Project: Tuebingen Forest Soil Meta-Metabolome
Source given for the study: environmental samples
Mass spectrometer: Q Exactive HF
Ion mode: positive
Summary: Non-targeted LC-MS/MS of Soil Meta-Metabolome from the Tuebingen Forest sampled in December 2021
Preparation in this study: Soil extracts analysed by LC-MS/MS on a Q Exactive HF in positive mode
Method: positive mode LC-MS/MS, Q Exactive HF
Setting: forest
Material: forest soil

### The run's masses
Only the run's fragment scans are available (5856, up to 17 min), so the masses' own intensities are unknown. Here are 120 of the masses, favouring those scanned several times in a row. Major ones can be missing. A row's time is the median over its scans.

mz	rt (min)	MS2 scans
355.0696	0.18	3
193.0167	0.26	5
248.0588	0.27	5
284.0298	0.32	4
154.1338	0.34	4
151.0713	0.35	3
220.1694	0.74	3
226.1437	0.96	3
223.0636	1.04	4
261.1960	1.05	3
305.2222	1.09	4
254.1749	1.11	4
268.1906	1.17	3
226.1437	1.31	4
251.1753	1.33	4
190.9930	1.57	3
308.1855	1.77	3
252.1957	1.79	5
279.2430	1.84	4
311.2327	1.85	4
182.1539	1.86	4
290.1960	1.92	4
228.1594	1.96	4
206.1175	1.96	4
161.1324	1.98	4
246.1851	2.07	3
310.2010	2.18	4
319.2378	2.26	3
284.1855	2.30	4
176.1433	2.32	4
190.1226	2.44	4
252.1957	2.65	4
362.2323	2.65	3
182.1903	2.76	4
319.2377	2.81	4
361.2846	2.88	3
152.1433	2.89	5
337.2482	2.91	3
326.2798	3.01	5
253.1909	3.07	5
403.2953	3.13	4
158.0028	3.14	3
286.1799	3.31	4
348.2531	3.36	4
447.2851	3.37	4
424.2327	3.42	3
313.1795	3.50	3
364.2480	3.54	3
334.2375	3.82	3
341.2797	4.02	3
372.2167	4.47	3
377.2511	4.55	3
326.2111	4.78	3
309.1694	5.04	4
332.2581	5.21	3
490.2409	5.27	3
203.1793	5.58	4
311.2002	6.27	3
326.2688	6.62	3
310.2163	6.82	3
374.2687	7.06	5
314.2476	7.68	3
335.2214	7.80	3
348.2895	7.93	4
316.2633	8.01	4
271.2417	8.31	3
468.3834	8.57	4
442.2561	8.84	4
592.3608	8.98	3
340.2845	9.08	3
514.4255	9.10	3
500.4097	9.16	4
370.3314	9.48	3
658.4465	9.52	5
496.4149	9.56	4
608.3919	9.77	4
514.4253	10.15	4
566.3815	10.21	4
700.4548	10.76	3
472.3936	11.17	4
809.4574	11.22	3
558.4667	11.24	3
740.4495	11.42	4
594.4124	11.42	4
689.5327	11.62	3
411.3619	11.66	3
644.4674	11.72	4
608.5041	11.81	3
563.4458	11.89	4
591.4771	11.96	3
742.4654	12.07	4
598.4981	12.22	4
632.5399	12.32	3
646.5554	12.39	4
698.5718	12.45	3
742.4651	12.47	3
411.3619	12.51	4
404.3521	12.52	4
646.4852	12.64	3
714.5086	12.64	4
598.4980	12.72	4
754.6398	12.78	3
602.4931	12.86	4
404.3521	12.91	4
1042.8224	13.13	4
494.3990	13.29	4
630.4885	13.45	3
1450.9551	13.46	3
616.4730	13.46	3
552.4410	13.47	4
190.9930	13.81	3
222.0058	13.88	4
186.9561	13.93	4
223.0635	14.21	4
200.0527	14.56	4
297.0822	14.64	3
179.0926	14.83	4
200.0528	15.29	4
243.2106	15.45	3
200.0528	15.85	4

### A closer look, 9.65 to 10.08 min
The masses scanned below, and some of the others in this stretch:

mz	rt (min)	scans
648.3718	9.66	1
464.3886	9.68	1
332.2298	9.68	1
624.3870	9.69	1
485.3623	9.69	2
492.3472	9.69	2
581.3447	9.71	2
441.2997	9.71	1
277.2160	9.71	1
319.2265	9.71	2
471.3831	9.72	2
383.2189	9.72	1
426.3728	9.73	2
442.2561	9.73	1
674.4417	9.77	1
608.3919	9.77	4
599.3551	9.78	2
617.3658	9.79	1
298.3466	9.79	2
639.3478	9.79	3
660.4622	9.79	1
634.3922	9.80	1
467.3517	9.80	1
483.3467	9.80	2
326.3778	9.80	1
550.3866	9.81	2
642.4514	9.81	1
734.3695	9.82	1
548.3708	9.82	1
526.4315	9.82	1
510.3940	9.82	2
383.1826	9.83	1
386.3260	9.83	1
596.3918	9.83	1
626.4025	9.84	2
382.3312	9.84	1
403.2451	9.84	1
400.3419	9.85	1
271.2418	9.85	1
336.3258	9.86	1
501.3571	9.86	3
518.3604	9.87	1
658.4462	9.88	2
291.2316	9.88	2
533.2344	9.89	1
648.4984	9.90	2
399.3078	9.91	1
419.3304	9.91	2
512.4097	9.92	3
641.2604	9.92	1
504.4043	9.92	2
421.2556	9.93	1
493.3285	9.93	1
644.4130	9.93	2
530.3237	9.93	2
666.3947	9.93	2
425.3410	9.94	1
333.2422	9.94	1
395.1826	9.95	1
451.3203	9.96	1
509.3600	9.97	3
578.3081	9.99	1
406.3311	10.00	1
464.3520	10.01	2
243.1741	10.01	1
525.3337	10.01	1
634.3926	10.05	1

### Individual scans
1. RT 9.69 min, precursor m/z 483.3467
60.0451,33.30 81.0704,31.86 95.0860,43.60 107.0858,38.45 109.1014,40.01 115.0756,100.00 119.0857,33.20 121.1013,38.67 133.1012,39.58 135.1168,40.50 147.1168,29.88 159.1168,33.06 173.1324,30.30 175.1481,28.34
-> Ion formula C31H47O4+; adduct and structure open. Estimated probability 1.00. Class: Prenol lipids.
Annotated peaks: 81.0704 C6H9+; 95.0860 C7H11+; 107.0858 C8H11+; 109.1014 C8H13+; 115.0756 C6H11O2+; 119.0857 C9H11+; 175.1481 C13H19+

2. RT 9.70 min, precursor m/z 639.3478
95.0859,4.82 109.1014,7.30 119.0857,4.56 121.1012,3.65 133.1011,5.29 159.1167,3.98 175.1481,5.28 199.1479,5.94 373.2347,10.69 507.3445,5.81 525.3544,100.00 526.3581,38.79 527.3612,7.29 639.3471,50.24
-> Low-mass fragments fit 109.1014 C8H13+.

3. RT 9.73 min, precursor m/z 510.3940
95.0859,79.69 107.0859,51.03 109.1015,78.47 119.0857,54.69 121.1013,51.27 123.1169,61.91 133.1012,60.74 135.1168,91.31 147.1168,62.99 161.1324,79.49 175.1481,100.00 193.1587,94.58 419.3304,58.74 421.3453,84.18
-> Best ion formula, uncertain: C33H52NO3+. This ion alone may not settle the call. Estimated probability 0.80.
Annotated peaks: 95.0859 C7H11+; 107.0859 C8H11+; 109.1015 C8H13+; 119.0857 C9H11+; 175.1481 C13H19+; 193.1587 C13H21O+; 419.3304 C30H43O+ (C3H9NO2 lost)

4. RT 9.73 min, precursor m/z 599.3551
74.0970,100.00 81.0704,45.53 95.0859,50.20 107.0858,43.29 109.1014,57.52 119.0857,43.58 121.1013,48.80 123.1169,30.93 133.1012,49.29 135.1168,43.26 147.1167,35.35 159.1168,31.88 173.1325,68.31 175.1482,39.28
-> Best ion formula, uncertain: C33H52NaO8+. A better scan would help confirm this. Estimated probability 0.75.
Annotated peaks: 81.0704 C6H9+; 95.0859 C7H11+; 107.0858 C8H11+; 109.1014 C8H13+; 119.0857 C9H11+; 175.1482 C13H19+

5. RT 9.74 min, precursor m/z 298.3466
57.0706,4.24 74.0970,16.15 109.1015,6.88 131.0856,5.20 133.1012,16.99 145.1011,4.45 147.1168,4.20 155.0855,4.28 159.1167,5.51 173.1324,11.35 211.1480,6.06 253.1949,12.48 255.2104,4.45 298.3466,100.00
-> Ion formula C20H44N+; adduct and structure open.

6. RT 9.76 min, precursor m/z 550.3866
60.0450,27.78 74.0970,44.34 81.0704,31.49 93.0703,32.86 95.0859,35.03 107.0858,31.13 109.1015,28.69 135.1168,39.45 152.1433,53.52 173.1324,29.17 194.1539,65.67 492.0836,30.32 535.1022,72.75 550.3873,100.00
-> Best ion formula, uncertain: C33H53NNaO4+. This ion alone may not settle the call. Estimated probability 0.88.
Annotated peaks: 60.0450 C2H6NO+; 74.0970 C4H12N+; 81.0704 C6H9+; 93.0703 C7H9+; 95.0859 C7H11+; 107.0858 C8H11+; 109.1015 C8H13+; 152.1433 C10H18N+; 194.1539 C12H20NO+; 550.3873 C33H53NNaO4+ (precursor)

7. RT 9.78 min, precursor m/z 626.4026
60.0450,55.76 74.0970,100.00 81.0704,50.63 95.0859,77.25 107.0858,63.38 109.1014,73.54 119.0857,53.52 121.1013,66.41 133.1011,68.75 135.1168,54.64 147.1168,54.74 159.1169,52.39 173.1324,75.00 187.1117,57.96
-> Low-mass fragments fit 119.0857 C9H11+, 109.1014 C8H13+, 107.0858 C8H11+, 95.0859 C7H11+, 81.0704 C6H9+.

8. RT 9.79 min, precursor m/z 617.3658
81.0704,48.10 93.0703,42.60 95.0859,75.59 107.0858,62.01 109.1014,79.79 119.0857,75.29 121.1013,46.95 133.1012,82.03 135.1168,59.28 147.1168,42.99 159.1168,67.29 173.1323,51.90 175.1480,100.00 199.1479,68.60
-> Best ion formula, uncertain: C33H54NaO9+. This ion alone may not settle the call. Estimated probability 0.74.
Annotated peaks: 81.0704 C6H9+; 93.0703 C7H9+; 95.0859 C7H11+; 107.0858 C8H11+; 109.1014 C8H13+; 119.0857 C9H11+; 175.1480 C13H19+; 199.1479 C15H19+

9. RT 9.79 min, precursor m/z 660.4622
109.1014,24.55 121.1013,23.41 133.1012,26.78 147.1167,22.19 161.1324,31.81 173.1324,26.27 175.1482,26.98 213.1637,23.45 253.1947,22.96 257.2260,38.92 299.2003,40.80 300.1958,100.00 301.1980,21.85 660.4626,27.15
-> Best ion formula, uncertain: C42H62NO5+. This ion alone may not settle the call. Estimated probability 0.53.
Annotated peaks: 109.1014 C8H13+; 175.1482 C13H19+; 213.1637 C16H21+; 253.1947 C19H25+; 257.2260 C19H29+; 299.2003 C20H27O2+; 300.1958 C19H26NO2+; 660.4626 C42H62NO5+ (precursor)

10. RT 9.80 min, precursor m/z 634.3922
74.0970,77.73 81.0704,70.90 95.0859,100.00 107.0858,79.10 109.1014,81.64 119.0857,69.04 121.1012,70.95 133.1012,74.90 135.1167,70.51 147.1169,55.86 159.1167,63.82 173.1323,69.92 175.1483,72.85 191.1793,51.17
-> Formula candidates: C33H57NNaO9+ 0.21. Low-mass fragments fit 119.0857 C9H11+, 109.1014 C8H13+, 107.0858 C8H11+, 95.0859 C7H11+, 81.0704 C6H9+, 74.0970 C4H12N+.

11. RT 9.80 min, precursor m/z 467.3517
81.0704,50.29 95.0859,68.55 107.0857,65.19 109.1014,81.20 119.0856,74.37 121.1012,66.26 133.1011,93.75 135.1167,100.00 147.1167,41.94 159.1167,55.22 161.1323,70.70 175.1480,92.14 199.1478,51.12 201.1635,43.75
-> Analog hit: Alisol B 23-acetate | CC(=O)OC(CC(C)C1=C2CC(O)C3C4(C)CCC(=O)C(C)(C)C4CCC3(C)C2(C)CC1)C1OC1(C)C | [M+H-H2O]+ | delta -30.0106 | -CH2O. That gives C31H47O3+. The formula is firmer than the structure.
Annotated peaks: 81.0704 C6H9+; 95.0859 C7H11+; 107.0857 C8H11+; 109.1014 C8H13+; 119.0856 C9H11+; 175.1480 C13H19+; 199.1478 C15H19+; 201.1635 C15H21+

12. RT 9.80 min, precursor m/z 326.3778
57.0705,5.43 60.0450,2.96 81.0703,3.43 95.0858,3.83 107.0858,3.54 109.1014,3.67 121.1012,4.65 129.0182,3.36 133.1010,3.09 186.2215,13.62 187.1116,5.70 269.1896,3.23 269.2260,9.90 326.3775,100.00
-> Best ion formula, uncertain: C22H48N+.

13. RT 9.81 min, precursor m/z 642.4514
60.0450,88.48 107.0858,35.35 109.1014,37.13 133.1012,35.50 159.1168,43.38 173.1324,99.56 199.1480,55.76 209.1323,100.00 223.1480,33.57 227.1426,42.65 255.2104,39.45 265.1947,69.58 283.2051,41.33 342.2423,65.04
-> Ion formula C42H60NO4+; adduct and structure open. This ion alone may not settle the call. Estimated probability 0.94.
Annotated peaks: 60.0450 C2H6NO+; 107.0858 C8H11+; 109.1014 C8H13+; 199.1480 C15H19+; 209.1323 C16H17+; 223.1480 C17H19+; 227.1426 C16H19O+; 255.2104 C19H27+; 265.1947 C20H25+; 283.2051 C20H27O+; 342.2423 C22H32NO2+

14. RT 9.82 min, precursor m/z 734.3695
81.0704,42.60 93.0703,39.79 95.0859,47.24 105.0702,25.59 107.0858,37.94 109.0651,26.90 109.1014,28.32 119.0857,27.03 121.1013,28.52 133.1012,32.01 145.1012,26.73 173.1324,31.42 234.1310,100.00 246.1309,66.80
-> Low-mass fragments fit 119.0857 C9H11+, 109.1014 C8H13+, 109.0651 C7H9O+, 107.0858 C8H11+, 105.0702 C8H9+, 95.0859 C7H11+, 93.0703 C7H9+, 81.0704 C6H9+.

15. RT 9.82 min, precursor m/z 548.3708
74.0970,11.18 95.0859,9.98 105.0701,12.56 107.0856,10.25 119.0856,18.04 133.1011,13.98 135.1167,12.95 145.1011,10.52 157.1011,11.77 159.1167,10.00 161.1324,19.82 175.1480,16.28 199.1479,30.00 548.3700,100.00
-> Formula candidates: C28H55NO7P+ 0.60. Top candidate: [M+H]+ of C28H54NO7P. Assuming C28H55NO7P+: peaks explained: 199.1479 C15H19+, 175.1480 C13H19+, 119.0856 C9H11+, 107.0856 C8H11+, 105.0701 C8H9+, 95.0859 C7H11+, 74.0970 C4H12N+.

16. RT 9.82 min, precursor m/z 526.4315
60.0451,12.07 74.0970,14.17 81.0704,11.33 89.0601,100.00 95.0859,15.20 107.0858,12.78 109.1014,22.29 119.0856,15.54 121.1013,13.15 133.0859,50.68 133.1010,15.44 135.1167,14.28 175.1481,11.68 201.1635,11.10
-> C27H60NO8+; most likely C27H56O8 as [M+NH4]+. No structure assigned. Estimated probability 0.92. Class: Organooxygen compounds. A better scan would help confirm this.
Candidates for C27H56O8 [M+NH4]+, with the chance of each: CCCCCCCCCCCCCOCCOCCOCCOCCOCCOCCOCCO, p=0.17; CCCCCCCCCCCC(C)OCCOCCOCCOCCOCCOCCOCCO (in silico), p=0.09; other, p=0.74
Annotated peaks: 81.0704 C6H9+; 95.0859 C7H11+; 107.0858 C8H11+; 109.1014 C8H13+; 119.0856 C9H11+; 175.1481 C13H19+; 201.1635 C15H21+

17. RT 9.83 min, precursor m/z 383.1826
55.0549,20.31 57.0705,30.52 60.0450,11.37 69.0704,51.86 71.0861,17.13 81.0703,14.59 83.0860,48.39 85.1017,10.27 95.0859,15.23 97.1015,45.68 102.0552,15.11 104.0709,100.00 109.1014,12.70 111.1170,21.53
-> C21H28NaO5+; most likely C21H28O5 as [M+Na]+. No structure assigned. A better scan would help confirm this. Estimated probability 0.72.
Annotated peaks: 55.0549 C4H7+; 57.0705 C4H9+; 69.0704 C5H9+; 71.0861 C5H11+; 81.0703 C6H9+; 83.0860 C6H11+; 85.1017 C6H13+; 95.0859 C7H11+; 97.1015 C7H13+; 109.1014 C8H13+; 111.1170 C8H15+

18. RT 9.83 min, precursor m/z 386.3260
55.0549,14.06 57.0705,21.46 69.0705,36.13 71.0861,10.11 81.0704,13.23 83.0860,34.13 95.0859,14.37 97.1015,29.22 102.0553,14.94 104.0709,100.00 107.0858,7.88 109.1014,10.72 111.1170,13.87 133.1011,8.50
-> Ion formula C22H44NO4+; adduct and structure open. Estimated probability 1.00.
Annotated peaks: 55.0549 C4H7+; 57.0705 C4H9+; 69.0705 C5H9+; 71.0861 C5H11+; 81.0704 C6H9+; 83.0860 C6H11+; 95.0859 C7H11+; 97.1015 C7H13+; 102.0553 C4H8NO2+; 104.0709 C4H10NO2+; 107.0858 C8H11+; 109.1014 C8H13+; 111.1170 C8H15+

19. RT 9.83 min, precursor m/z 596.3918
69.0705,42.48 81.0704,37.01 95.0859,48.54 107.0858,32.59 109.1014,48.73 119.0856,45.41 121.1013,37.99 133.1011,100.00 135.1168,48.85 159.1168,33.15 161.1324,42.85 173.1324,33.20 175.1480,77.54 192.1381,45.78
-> Best ion formula, uncertain: C34H55NNaO6+. This ion alone may not settle the call. Estimated probability 0.85.
Annotated peaks: 69.0705 C5H9+; 81.0704 C6H9+; 95.0859 C7H11+; 107.0858 C8H11+; 109.1014 C8H13+; 119.0856 C9H11+; 175.1480 C13H19+; 192.1381 C12H18NO+

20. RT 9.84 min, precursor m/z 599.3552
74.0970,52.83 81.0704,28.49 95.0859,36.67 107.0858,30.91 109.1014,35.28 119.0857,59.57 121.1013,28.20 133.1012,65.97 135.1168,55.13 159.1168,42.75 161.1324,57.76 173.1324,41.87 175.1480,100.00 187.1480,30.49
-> Best ion formula, uncertain: C33H52NaO8+. Estimated probability 0.77.
Annotated peaks: 81.0704 C6H9+; 95.0859 C7H11+; 107.0858 C8H11+; 109.1014 C8H13+; 119.0857 C9H11+; 175.1480 C13H19+; 187.1480 C14H19+

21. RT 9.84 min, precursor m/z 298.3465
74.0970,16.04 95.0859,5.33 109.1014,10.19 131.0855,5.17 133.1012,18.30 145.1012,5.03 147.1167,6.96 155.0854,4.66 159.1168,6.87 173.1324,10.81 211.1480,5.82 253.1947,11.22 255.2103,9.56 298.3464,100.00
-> Ion formula C20H44N+; adduct and structure open.

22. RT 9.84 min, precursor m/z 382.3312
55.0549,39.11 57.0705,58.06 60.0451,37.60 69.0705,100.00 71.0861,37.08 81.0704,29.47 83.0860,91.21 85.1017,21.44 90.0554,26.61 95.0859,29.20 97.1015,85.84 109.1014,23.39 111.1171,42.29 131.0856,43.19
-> Ion formula C23H44NO3+; adduct and structure open. Estimated probability 0.97.
Annotated peaks: 55.0549 C4H7+; 57.0705 C4H9+; 60.0451 C2H6NO+; 69.0705 C5H9+; 71.0861 C5H11+; 81.0704 C6H9+; 83.0860 C6H11+; 85.1017 C6H13+; 90.0554 C3H8NO2+; 95.0859 C7H11+; 97.1015 C7H13+; 109.1014 C8H13+; 111.1171 C8H15+

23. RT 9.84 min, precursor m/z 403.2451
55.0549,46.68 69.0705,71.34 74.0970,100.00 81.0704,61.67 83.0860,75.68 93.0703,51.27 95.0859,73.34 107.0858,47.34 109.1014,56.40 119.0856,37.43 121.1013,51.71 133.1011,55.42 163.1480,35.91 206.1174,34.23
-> Best ion formula, uncertain: C22H36NaO5+. This ion alone may not settle the call. Estimated probability 0.86.
Annotated peaks: 55.0549 C4H7+; 69.0705 C5H9+; 81.0704 C6H9+; 83.0860 C6H11+; 93.0703 C7H9+; 95.0859 C7H11+; 107.0858 C8H11+; 109.1014 C8H13+; 119.0856 C9H11+; 163.1480 C12H19+

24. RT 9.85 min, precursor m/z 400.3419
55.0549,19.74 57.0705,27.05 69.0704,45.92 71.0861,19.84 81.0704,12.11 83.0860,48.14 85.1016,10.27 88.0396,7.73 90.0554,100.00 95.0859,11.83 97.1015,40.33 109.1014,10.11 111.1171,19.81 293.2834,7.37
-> Ion formula C23H46NO4+; adduct and structure open. Estimated probability 1.00. Class: Carboxylic acids and derivatives.
Annotated peaks: 55.0549 C4H7+; 57.0705 C4H9+; 69.0704 C5H9+; 71.0861 C5H11+; 81.0704 C6H9+; 83.0860 C6H11+; 85.1016 C6H13+; 88.0396 C3H6NO2+; 90.0554 C3H8NO2+; 95.0859 C7H11+; 97.1015 C7H13+; 109.1014 C8H13+; 111.1171 C8H15+; 293.2834 C20H37O+

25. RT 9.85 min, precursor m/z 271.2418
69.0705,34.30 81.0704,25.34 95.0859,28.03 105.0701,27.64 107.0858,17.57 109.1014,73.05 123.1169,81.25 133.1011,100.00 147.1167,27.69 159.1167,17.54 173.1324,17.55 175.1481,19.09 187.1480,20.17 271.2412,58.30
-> Ion formula C20H31+; adduct and structure open. Estimated probability 1.00.
Annotated peaks: 69.0705 C5H9+; 81.0704 C6H9+; 95.0859 C7H11+; 105.0701 C8H9+; 107.0858 C8H11+; 109.1014 C8H13+; 175.1481 C13H19+ (C7H12 lost); 187.1480 C14H19+ (C6H12 lost); 271.2412 C20H31+ (precursor)

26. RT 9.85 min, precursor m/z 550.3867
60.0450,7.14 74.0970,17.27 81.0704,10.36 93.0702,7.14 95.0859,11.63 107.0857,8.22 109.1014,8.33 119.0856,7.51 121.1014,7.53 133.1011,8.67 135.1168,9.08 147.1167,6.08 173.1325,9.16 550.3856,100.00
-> C33H53NNaO4+; most likely C33H53NO4 as [M+Na]+. No structure assigned. This ion alone may not settle the call. Estimated probability 0.71.
Annotated peaks: 60.0450 C2H6NO+; 74.0970 C4H12N+; 81.0704 C6H9+; 93.0702 C7H9+; 95.0859 C7H11+; 107.0857 C8H11+; 109.1014 C8H13+; 119.0856 C9H11+; 550.3856 C33H53NNaO4+ (precursor)

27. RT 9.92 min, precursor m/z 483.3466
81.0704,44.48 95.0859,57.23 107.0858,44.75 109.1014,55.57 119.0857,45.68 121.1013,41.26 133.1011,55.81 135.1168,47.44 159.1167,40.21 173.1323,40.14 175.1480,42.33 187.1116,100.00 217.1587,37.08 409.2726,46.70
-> Ion formula C31H47O4+; adduct and structure open. Estimated probability 1.00. Class: Prenol lipids.
Annotated peaks: 81.0704 C6H9+; 95.0859 C7H11+; 107.0858 C8H11+; 109.1014 C8H13+; 119.0857 C9H11+; 175.1480 C13H19+; 187.1116 C13H15O+; 217.1587 C15H21O+

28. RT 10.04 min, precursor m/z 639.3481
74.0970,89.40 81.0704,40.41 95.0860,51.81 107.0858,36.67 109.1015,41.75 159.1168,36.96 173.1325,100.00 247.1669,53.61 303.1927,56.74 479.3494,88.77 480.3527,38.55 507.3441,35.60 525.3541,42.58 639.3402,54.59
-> Low-mass fragments fit 109.1015 C8H13+, 107.0858 C8H11+, 95.0860 C7H11+.

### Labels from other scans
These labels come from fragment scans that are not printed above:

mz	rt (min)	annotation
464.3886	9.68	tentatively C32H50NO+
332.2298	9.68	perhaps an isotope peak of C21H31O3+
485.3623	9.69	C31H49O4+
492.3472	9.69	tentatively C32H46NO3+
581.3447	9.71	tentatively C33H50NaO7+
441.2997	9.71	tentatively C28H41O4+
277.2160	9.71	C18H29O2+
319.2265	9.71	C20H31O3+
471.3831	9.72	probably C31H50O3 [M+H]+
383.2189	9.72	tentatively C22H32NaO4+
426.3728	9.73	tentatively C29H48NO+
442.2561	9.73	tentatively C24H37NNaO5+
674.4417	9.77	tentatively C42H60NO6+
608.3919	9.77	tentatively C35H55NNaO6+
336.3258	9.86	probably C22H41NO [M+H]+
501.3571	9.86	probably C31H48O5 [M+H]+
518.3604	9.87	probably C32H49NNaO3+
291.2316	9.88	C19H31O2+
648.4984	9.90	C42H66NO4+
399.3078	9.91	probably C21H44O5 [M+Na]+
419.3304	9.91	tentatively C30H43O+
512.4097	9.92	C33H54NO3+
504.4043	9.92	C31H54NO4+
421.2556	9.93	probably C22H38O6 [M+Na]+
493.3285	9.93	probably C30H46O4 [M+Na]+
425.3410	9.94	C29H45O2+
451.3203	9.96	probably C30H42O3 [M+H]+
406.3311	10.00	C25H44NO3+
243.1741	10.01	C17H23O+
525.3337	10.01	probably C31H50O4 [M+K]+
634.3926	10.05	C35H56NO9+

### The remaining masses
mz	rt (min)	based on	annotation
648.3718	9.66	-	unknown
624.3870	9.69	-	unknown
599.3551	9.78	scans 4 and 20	tentatively C33H52NaO8+
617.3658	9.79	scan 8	tentatively C33H54NaO9+
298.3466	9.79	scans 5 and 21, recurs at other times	probably C20H44N+ (perhaps background, or a peak's tail)
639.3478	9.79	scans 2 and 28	unknown
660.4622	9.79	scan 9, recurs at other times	tentatively C42H62NO5+ (perhaps background, or a peak's tail)
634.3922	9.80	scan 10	unknown
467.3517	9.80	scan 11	C31H47O3+
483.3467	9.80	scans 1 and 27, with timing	probably [M+H-H2O]+ of the molecule that gives 501.3571 (C31H48O5)
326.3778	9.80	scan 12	tentatively C22H48N+
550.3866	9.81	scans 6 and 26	probably C33H53NO4 [M+Na]+
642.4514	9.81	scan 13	probably C42H60NO4+
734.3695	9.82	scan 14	unknown
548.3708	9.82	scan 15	unknown
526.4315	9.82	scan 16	probably C27H56O8 [M+NH4]+
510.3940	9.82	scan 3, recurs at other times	tentatively C33H52NO3+ (perhaps background, or a peak's tail)
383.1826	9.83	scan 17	probably C21H28O5 [M+Na]+
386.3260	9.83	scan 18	C22H44NO4+
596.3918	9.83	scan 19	tentatively C34H55NNaO6+
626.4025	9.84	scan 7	unknown
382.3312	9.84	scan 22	C23H44NO3+
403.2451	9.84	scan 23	tentatively C22H36NaO5+
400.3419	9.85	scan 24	C23H46NO4+
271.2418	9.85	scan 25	C20H31+
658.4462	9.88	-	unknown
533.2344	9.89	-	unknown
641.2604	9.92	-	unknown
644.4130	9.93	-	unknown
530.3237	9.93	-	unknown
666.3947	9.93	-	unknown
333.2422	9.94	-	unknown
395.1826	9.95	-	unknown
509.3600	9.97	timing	probably [M+Na]+ of the molecule that gives 525.3337 (C31H50O4)
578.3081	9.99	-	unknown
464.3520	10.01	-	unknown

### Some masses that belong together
- At 9.86 min, 2 masses probably come from one molecule, C31H48O5: 501.3571 [M+H]+ and 483.3467 [M+H-H2O]+.
- At 10.01 min, 2 masses probably come from one molecule, C31H50O4: 525.3337 [M+K]+ and 509.3600 [M+Na]+.